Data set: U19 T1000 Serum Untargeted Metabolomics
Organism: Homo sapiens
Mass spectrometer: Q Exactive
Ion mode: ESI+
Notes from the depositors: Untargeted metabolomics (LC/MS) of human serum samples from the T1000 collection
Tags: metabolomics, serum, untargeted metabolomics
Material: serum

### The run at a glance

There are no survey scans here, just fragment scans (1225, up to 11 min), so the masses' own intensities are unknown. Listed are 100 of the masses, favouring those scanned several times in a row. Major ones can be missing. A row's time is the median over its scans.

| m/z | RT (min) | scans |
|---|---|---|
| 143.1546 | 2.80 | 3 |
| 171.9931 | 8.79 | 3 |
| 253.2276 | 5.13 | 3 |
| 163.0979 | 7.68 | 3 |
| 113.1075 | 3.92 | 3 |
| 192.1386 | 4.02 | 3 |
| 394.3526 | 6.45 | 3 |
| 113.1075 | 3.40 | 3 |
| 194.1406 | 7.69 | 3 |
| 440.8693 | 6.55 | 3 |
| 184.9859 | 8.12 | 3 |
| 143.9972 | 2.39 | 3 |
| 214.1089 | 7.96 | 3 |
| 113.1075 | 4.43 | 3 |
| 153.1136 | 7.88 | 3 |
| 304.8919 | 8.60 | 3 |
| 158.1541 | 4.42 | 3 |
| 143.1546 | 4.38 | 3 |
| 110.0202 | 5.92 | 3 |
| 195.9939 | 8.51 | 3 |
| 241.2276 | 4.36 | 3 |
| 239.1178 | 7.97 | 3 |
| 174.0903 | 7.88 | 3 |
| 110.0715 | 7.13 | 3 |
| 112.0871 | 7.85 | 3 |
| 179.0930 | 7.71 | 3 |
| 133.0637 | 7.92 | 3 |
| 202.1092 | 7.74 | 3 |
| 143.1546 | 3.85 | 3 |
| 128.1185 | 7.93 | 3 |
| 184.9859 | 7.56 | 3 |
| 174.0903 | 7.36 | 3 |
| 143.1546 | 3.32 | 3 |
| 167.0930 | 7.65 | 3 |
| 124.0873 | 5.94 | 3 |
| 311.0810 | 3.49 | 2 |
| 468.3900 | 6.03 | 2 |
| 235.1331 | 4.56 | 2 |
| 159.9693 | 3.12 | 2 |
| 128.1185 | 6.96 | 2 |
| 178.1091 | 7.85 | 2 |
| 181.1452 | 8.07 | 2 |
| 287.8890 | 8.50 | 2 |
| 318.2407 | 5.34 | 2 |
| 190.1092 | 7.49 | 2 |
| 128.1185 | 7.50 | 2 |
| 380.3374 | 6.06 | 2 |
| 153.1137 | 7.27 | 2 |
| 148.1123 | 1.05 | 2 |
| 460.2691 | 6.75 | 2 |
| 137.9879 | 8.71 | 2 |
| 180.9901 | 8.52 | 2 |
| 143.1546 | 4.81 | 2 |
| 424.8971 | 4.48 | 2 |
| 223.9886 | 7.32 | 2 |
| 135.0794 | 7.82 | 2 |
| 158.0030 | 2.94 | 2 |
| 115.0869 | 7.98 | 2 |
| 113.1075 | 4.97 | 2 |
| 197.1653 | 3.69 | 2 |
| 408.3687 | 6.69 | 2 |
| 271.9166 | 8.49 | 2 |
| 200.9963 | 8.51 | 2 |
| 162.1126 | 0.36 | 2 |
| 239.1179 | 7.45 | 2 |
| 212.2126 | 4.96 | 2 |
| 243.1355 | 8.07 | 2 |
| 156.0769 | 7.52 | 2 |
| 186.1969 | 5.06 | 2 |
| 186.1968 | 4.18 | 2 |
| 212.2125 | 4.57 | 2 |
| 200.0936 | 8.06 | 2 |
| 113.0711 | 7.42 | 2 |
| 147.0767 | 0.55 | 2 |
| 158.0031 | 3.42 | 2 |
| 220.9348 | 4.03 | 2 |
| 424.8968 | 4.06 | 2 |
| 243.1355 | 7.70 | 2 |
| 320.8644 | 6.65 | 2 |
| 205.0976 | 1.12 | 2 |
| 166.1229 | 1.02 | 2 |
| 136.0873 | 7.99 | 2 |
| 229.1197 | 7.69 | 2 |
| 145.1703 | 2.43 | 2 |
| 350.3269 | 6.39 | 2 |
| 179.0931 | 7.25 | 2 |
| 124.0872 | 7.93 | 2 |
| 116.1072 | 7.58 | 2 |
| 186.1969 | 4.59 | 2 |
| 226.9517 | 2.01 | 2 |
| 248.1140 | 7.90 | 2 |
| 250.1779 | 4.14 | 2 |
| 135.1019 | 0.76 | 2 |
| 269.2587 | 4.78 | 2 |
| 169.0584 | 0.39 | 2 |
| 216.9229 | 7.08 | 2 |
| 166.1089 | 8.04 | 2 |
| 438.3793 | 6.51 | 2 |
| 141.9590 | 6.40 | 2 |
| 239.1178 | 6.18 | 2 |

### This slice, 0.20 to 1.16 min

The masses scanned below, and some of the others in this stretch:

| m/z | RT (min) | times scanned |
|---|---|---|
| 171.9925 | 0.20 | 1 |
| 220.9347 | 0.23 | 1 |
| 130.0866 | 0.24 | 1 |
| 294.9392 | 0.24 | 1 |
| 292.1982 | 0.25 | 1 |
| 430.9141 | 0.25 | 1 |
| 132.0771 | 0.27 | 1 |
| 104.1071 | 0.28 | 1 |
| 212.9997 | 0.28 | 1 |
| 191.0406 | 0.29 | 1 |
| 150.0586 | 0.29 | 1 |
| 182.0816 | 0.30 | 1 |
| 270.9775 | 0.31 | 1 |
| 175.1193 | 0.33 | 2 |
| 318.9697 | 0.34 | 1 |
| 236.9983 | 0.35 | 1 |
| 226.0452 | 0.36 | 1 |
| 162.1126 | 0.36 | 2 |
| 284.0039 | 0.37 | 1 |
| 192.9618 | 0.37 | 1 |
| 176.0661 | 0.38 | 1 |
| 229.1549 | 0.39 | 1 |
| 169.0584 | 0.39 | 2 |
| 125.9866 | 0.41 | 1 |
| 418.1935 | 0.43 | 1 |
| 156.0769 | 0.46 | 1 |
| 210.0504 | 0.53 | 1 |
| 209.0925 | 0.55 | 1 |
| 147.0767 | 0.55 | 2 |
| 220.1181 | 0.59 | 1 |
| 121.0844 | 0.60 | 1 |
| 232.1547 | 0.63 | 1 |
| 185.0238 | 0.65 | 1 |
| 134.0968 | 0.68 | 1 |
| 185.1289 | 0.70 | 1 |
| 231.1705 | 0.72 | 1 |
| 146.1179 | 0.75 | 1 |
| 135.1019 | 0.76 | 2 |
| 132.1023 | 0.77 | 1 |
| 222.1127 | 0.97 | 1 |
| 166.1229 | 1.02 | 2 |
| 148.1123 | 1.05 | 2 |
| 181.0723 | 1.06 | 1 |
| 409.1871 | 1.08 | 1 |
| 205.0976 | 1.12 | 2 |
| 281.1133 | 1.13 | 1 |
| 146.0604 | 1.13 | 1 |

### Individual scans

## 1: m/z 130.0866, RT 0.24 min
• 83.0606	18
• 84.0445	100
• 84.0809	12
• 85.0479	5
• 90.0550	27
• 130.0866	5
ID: Likely formula C6H11NO2 ([M+H]+, ion C6H12NO2+).
Peak assignments:
  130.0866 C6H12NO2+ precursor
  90.0550 C3H8NO2+
  84.0809 C5H10N+
  84.0445 C4H6NO+
Candidates for C6H11NO2 [M+H]+, with the chance of each:
  35% Pipecolic acid, O=C(O)C1CCCCN1
  7% 2-(prop-1-en-2-ylamino)propanoic acid, C=C(C)NC(C)C(=O)O
  58% not listed

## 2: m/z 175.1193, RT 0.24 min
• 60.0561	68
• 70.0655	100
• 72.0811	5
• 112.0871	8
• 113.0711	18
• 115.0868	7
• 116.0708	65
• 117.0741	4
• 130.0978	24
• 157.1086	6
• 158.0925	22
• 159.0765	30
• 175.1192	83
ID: [M+H]+, C6H14N4O2, N=C(N)NCCCC(N)C(=O)O, Arginine [level 2].
Peak assignments:
  175.1192 C6H15N4O2+ precursor
  158.0925 C6H12N3O2+
  157.1086 C6H13N4O+
  130.0978 C5H12N3O+
  116.0708 C5H10NO2+ from *CCCC(N)C(=O)O
  115.0868 C5H11N2O+
  113.0711 C5H9N2O+
  112.0871 C5H10N3+
  72.0811 C4H10N+
  70.0655 C4H8N+

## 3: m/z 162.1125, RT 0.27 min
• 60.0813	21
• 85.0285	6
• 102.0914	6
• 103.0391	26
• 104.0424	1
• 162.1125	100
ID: Composition C7H16NO3+; not identified further.
Peak assignments:
  162.1125 C7H16NO3+ precursor
  103.0391 C4H7O3+
  102.0914 C5H12NO+
  85.0285 C4H5O2+
  60.0813 C3H10N+

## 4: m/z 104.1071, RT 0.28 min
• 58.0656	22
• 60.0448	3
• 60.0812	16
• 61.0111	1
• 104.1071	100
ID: C5H14NO, seen as [M]+; assigned to Choline, C[N+](C)(C)CCO. Class: Organonitrogen compounds.
Peak assignments:
  104.1071 C5H14NO+ precursor
  60.0812 C3H10N+ protonated trimethylamine
  60.0448 C2H6NO+
  58.0656 C3H8N+ dimethyliminium
Candidates for C5H14NO [M]+, with the chance of each:
  91% Choline, C[N+](C)(C)CCO
  9% not listed

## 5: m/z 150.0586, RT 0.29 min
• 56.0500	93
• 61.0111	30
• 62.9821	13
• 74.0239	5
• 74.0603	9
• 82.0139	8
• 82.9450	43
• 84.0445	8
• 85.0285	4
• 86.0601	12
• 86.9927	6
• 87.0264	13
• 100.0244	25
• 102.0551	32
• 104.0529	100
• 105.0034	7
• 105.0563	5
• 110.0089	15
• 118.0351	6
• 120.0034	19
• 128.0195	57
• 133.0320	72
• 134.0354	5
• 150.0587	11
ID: C5H11NO2S, seen as [M+H]+; assigned to Methionine, CSCCC(N)C(=O)O. Class: Carboxylic acids and derivatives.
Peak assignments:
  150.0587 C5H12NO2S+ precursor
  133.0320 C5H9O2S+
  104.0529 C4H10NS+
  102.0551 C4H8NO2+
  87.0264 C4H7S+
  86.0601 C4H8NO+
  85.0285 C4H5O2+
  84.0445 C4H6NO+
  74.0603 C3H8NO+
  74.0239 C2H4NO2+
  61.0111 C2H5S+
  56.0500 C3H6N+
Candidates for C5H11NO2S [M+H]+, with the chance of each:
  94% Methionine, CSCCC(N)C(=O)O
  6% not listed

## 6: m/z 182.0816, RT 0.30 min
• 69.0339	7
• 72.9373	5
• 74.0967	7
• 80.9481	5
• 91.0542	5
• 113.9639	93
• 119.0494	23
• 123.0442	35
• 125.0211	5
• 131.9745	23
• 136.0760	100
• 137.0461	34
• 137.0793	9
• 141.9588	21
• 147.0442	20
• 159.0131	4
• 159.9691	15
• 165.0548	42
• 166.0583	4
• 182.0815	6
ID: C9H11NO3, seen as [M+H]+; assigned to Tyrosine, NC(Cc1ccc(O)cc1)C(=O)O. Class: Carboxylic acids and derivatives.
Peak assignments:
  182.0815 C9H12NO3+ precursor
  165.0548 C9H9O3+
  147.0442 C9H7O2+
  136.0760 C8H10NO+ tyrosine immonium
  123.0442 C7H7O2+
  119.0494 C8H7O+
  91.0542 C7H7+ benzyl/tropylium
  69.0339 C4H5O+
Candidates for C9H11NO3 [M+H]+, with the chance of each:
  94% Tyrosine, NC(Cc1ccc(O)cc1)C(=O)O
  6% not listed

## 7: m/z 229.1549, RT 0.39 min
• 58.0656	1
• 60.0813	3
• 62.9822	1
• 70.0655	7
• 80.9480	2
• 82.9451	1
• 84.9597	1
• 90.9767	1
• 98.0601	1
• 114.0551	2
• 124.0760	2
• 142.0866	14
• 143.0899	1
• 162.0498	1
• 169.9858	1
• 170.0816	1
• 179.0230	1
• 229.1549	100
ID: Composition C11H21N2O3+; not identified further.
Peak assignments:
  229.1549 C11H21N2O3+ precursor
  170.0816 C8H12NO3+
  142.0866 C7H12NO2+
  124.0760 C7H10NO+
  114.0551 C5H8NO2+
  98.0601 C5H8NO+
  70.0655 C4H8N+
  60.0813 C3H10N+
  58.0656 C3H8N+

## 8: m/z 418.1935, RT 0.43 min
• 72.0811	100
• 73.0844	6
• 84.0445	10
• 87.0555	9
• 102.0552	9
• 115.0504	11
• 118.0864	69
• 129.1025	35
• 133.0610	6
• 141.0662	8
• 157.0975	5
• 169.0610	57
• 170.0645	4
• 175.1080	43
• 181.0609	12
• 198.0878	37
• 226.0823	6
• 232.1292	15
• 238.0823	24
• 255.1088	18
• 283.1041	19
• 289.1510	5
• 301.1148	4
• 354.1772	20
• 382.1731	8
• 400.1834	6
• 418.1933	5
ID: Likely formula C16H27N5O8 ([M+H]+, ion C16H28N5O8+). Class: Polypeptides.
Peak assignments:
  418.1933 C16H28N5O8+ precursor
  400.1834 C16H26N5O7+
  382.1731 C16H24N5O6+
  354.1772 C15H24N5O5+
  301.1148 C11H17N4O6+
  289.1510 C11H21N4O5+
  283.1041 C11H15N4O5+
  238.0823 C10H12N3O4+
  232.1292 C9H18N3O4+
  226.0823 C9H12N3O4+
  198.0878 C8H12N3O3+
  181.0609 C8H9N2O3+
  175.1080 C7H15N2O3+
  169.0610 C7H9N2O3+
  157.0975 C7H13N2O2+
  141.0662 C6H9N2O2+
  133.0610 C4H9N2O3+
  129.1025 C6H13N2O+
  118.0864 C5H12NO2+
  115.0504 C4H7N2O2+
  102.0552 C4H8NO2+
  87.0555 C3H7N2O+
  84.0445 C4H6NO+
  72.0811 C4H10N+
Candidates for C16H27N5O8 [M+H]+, with the chance of each:
  21% CC(C)C(NC(=O)CNC(=O)CNC(=O)CNC(=O)C(N)CCC(=O)O)C(=O)O (in silico)
  79% not listed

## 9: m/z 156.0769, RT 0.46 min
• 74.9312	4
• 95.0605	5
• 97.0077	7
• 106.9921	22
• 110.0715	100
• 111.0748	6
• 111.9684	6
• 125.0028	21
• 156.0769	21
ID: C6H9N3O2, seen as [M+H]+; assigned to histidine, NC(Cc1c[nH]cn1)C(=O)O.
Peak assignments:
  156.0769 C6H10N3O2+ precursor
  110.0715 C5H8N3+ histidine immonium
  95.0605 C5H7N2+
Candidates for C6H9N3O2 [M+H]+, with the chance of each:
  94% histidine, NC(Cc1c[nH]cn1)C(=O)O
  6% not listed

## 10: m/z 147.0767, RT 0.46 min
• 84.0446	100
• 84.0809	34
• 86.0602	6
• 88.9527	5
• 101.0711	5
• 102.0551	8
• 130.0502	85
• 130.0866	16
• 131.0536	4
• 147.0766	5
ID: Level 2: Glutamine | C5H10N2O3 | [M+H]+ | N=C(O)CCC(N)C(=O)O.
Peak assignments:
  147.0766 C5H11N2O3+ precursor
  130.0502 C5H8NO3+
  102.0551 C4H8NO2+
  101.0711 C4H9N2O+
  84.0446 C4H6NO+

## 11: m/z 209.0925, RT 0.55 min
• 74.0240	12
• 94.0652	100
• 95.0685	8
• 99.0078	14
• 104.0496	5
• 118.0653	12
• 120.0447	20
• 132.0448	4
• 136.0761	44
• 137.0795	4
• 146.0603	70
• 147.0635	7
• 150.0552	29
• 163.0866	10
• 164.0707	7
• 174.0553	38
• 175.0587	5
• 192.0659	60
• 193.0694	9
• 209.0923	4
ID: C10H12N2O3, seen as [M+H]+. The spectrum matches Kynurenine, Nc1ccccc1C(=O)CC(N)C(=O)O (MSI level 2).
Peak assignments:
  209.0923 C10H13N2O3+ precursor
  192.0659 C10H10NO3+
  174.0553 C10H8NO2+
  164.0707 C9H10NO2+
  163.0866 C9H11N2O+
  150.0552 C8H8NO2+
  146.0603 C9H8NO+
  136.0761 C8H10NO+ from *CC(=O)c1ccccc1N
  132.0448 C8H6NO+
  120.0447 C7H6NO+ from *C(=O)c1ccccc1N
  118.0653 C8H8N+
  104.0496 C7H6N+
  99.0078 C4H3O3+
  94.0652 C6H8N+ from *c1ccccc1N
  74.0240 C2H4NO2+

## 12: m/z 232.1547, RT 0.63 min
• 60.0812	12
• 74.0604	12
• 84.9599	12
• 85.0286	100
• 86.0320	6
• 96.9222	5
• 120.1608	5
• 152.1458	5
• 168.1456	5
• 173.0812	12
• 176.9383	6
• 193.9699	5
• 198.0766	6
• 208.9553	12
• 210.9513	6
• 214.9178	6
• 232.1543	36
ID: CAR 4:0, C11H21NO4, [M+H]+; acylcarnitine by its class-specific fragments.
Peak assignments:
  232.1543 C11H22NO4+ precursor
  173.0812 C8H13O4+
  85.0286 C4H5O2+
  74.0604 C3H8NO+
  60.0812 C3H10N+

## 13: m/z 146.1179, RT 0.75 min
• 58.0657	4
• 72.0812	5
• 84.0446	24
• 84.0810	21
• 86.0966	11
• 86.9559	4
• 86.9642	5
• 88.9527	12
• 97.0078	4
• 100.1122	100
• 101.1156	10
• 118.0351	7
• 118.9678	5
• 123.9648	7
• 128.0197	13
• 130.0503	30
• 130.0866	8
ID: Composition C7H16NO2+; not identified further. Class: Carboxylic acids and derivatives.
Peak assignments:
  130.0866 C6H12NO2+
  100.1122 C6H14N+
  86.0966 C5H12N+
  84.0810 C5H10N+
  84.0446 C4H6NO+
  72.0812 C4H10N+
  58.0657 C3H8N+

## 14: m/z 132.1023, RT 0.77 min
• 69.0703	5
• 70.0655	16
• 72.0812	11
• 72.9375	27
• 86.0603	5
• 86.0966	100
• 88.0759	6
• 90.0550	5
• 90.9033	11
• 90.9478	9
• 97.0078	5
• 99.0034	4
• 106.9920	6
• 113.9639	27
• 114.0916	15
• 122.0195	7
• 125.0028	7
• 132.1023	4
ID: Likely formula C6H13NO2 ([M+H]+, ion C6H14NO2+). Class: Carboxylic acids and derivatives.
Peak assignments:
  132.1023 C6H14NO2+ precursor
  114.0916 C6H12NO+
  90.0550 C3H8NO2+
  88.0759 C4H10NO+
  86.0966 C5H12N+
  86.0603 C4H8NO+
  72.0812 C4H10N+
  70.0655 C4H8N+
  69.0703 C5H9+
Candidates for C6H13NO2 [M+H]+, with the chance of each:
  28% Leucine, CC(C)CC(N)C(=O)O
  12% Isoleucine, CCC(C)C(N)C(=O)O
  5% Norleucine, CCCCC(N)C(=O)O
  55% not listed

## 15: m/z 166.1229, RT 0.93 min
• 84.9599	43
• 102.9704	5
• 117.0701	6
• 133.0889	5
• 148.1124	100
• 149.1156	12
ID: Composition C10H16NO+; not identified further.
Peak assignments:
  148.1124 C10H14N+
  117.0701 C9H9+

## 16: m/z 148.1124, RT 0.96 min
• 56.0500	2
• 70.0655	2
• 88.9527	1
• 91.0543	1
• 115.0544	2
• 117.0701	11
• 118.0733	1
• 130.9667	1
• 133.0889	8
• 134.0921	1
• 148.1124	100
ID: Composition C10H14N+; not identified further.
Peak assignments:
  148.1124 C10H14N+ precursor
  133.0889 C9H11N+•
  117.0701 C9H9+
  91.0543 C7H7+
  70.0655 C4H8N+
  56.0500 C3H6N+

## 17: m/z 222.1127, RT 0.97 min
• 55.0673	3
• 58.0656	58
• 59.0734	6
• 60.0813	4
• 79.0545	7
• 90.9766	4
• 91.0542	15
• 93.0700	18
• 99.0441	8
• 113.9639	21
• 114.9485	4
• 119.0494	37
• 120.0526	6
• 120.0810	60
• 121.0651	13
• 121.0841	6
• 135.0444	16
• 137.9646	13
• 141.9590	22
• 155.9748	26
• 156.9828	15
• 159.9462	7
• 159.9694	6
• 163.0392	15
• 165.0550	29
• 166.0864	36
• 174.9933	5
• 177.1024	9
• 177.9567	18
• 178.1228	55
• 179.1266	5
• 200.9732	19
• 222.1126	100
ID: Composition C12H16NO3+; not identified further.
Peak assignments:
  222.1126 C12H16NO3+ precursor
  178.1228 C11H16NO+
  166.0864 C9H12NO2+
  165.0550 C9H9O3+
  163.0392 C9H7O3+
  135.0444 C8H7O2+
  121.0651 C8H9O+
  120.0810 C8H10N+
  119.0494 C8H7O+
  99.0441 C5H7O2+
  93.0700 C7H9+
  91.0542 C7H7+
  79.0545 C6H7+
  60.0813 C3H10N+
  58.0656 C3H8N+

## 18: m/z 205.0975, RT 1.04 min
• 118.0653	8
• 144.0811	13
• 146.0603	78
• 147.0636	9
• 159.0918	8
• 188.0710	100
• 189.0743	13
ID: Putatively Tryptophan (C11H12N2O2, [M+H]+): NC(Cc1c[nH]c2ccccc12)C(=O)O Alternative with the same formula: O=C(O)CNCc1c[nH]c2ccccc12.
Peak assignments:
  188.0710 C11H10NO2+
  159.0918 C10H11N2+
  146.0603 C9H8NO+
  144.0811 C10H10N+
  118.0653 C8H8N+

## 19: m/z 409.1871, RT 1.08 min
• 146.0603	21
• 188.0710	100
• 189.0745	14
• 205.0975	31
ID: Elutes with scan 18, and the two masses fit one molecule, C11H12N2O2, as [M+H]+ there and [2M+H]+ here. The ion is then C22H25N4O4+.
Peak assignments:
  205.0975 C11H13N2O2+
  188.0710 C11H10NO2+
  146.0603 C9H8NO+

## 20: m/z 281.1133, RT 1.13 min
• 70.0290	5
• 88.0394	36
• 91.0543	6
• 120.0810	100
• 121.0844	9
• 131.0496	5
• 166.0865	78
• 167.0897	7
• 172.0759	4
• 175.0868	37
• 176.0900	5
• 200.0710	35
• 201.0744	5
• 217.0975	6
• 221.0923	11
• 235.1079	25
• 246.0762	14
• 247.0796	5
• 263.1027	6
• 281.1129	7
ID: Putatively Asp-Phe (C13H16N2O5, [M+H]+): NC(CC(=O)O)C(O)=NC(Cc1ccccc1)C(=O)O.
Peak assignments:
  281.1129 C13H17N2O5+ precursor
  263.1027 C13H15N2O4+
  246.0762 C13H12NO4+
  235.1079 C12H15N2O3+
  221.0923 C11H13N2O3+ from *C(N)C(O)=NC(Cc1ccccc1)C(=O)O
  217.0975 C12H13N2O2+
  200.0710 C12H10NO2+
  175.0868 C10H11N2O+
  172.0759 C11H10NO+
  166.0865 C9H12NO2+
  131.0496 C9H7O+
  120.0810 C8H10N+ phenylalanine immonium
  91.0543 C7H7+ benzyl/tropylium
  88.0394 C3H6NO2+
  70.0290 C3H4NO+

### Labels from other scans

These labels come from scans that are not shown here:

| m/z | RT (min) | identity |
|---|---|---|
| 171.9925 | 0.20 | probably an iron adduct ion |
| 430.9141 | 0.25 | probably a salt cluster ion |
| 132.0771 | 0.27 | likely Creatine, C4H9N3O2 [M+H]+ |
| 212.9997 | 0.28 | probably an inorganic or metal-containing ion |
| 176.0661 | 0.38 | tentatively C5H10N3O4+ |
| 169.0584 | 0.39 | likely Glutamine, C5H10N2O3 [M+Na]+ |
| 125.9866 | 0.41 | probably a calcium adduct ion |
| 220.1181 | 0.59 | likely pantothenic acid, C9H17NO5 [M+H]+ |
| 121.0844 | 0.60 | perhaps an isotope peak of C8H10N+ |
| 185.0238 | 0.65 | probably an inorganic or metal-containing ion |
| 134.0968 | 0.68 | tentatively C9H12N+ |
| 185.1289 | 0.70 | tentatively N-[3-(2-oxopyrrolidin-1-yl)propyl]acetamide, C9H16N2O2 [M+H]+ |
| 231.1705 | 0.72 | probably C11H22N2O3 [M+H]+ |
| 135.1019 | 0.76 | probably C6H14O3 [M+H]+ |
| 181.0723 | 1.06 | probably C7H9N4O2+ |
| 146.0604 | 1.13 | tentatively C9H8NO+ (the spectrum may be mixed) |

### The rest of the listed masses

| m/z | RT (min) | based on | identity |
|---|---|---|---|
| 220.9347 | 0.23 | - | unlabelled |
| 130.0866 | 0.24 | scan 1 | probably C6H11NO2 [M+H]+ |
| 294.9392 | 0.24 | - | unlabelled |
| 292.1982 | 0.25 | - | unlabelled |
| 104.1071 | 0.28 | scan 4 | Choline, C5H14NO [M]+ |
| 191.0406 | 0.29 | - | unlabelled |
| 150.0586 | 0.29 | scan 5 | Methionine, C5H11NO2S [M+H]+ |
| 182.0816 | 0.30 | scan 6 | Tyrosine, C9H11NO3 [M+H]+ |
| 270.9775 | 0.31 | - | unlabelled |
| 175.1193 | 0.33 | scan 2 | putatively Arginine, C6H14N4O2 [M+H]+ |
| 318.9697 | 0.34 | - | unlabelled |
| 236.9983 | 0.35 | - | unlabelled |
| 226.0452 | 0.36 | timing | probably [M+2Na-H]+ of the molecule that gives 182.0816 (Tyrosine) |
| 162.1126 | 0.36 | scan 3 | C7H16NO3+ |
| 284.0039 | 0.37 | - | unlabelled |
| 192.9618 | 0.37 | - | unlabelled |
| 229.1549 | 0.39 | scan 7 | C11H21N2O3+ |
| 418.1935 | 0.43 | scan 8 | probably C16H27N5O8 [M+H]+ |
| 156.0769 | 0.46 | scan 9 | histidine, C6H9N3O2 [M+H]+ |
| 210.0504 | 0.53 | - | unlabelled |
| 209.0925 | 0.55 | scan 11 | putatively Kynurenine, C10H12N2O3 [M+H]+ |
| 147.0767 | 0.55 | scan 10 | putatively Glutamine, C5H10N2O3 [M+H]+ |
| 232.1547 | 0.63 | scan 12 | CAR 4:0, C11H21NO4 [M+H]+ |
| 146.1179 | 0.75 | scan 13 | C7H16NO2+ |
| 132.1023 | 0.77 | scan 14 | probably C6H13NO2 [M+H]+ |
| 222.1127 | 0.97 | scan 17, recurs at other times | C12H16NO3+ (perhaps background, or a peak's tail) |
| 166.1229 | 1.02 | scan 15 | C10H16NO+ |
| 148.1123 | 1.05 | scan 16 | C10H14N+ |
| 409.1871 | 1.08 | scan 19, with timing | probably [2M+H]+ of the molecule that gives 205.0976 (putatively Tryptophan or an isomer) |
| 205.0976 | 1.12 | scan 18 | putatively Tryptophan or an isomer, C11H12N2O2 [M+H]+ |
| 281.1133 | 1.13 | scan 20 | putatively Asp-Phe, C13H16N2O5 [M+H]+ |

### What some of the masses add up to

- At 0.30 min, 2 masses probably come from one molecule, Tyrosine (C9H11NO3): 182.0816 [M+H]+ and 226.0452 [M+2Na-H]+.
- At 1.12 min, 2 masses probably come from one molecule, putatively Tryptophan or an isomer (C11H12N2O2): 205.0976 [M+H]+ and 409.1871 [2M+H]+.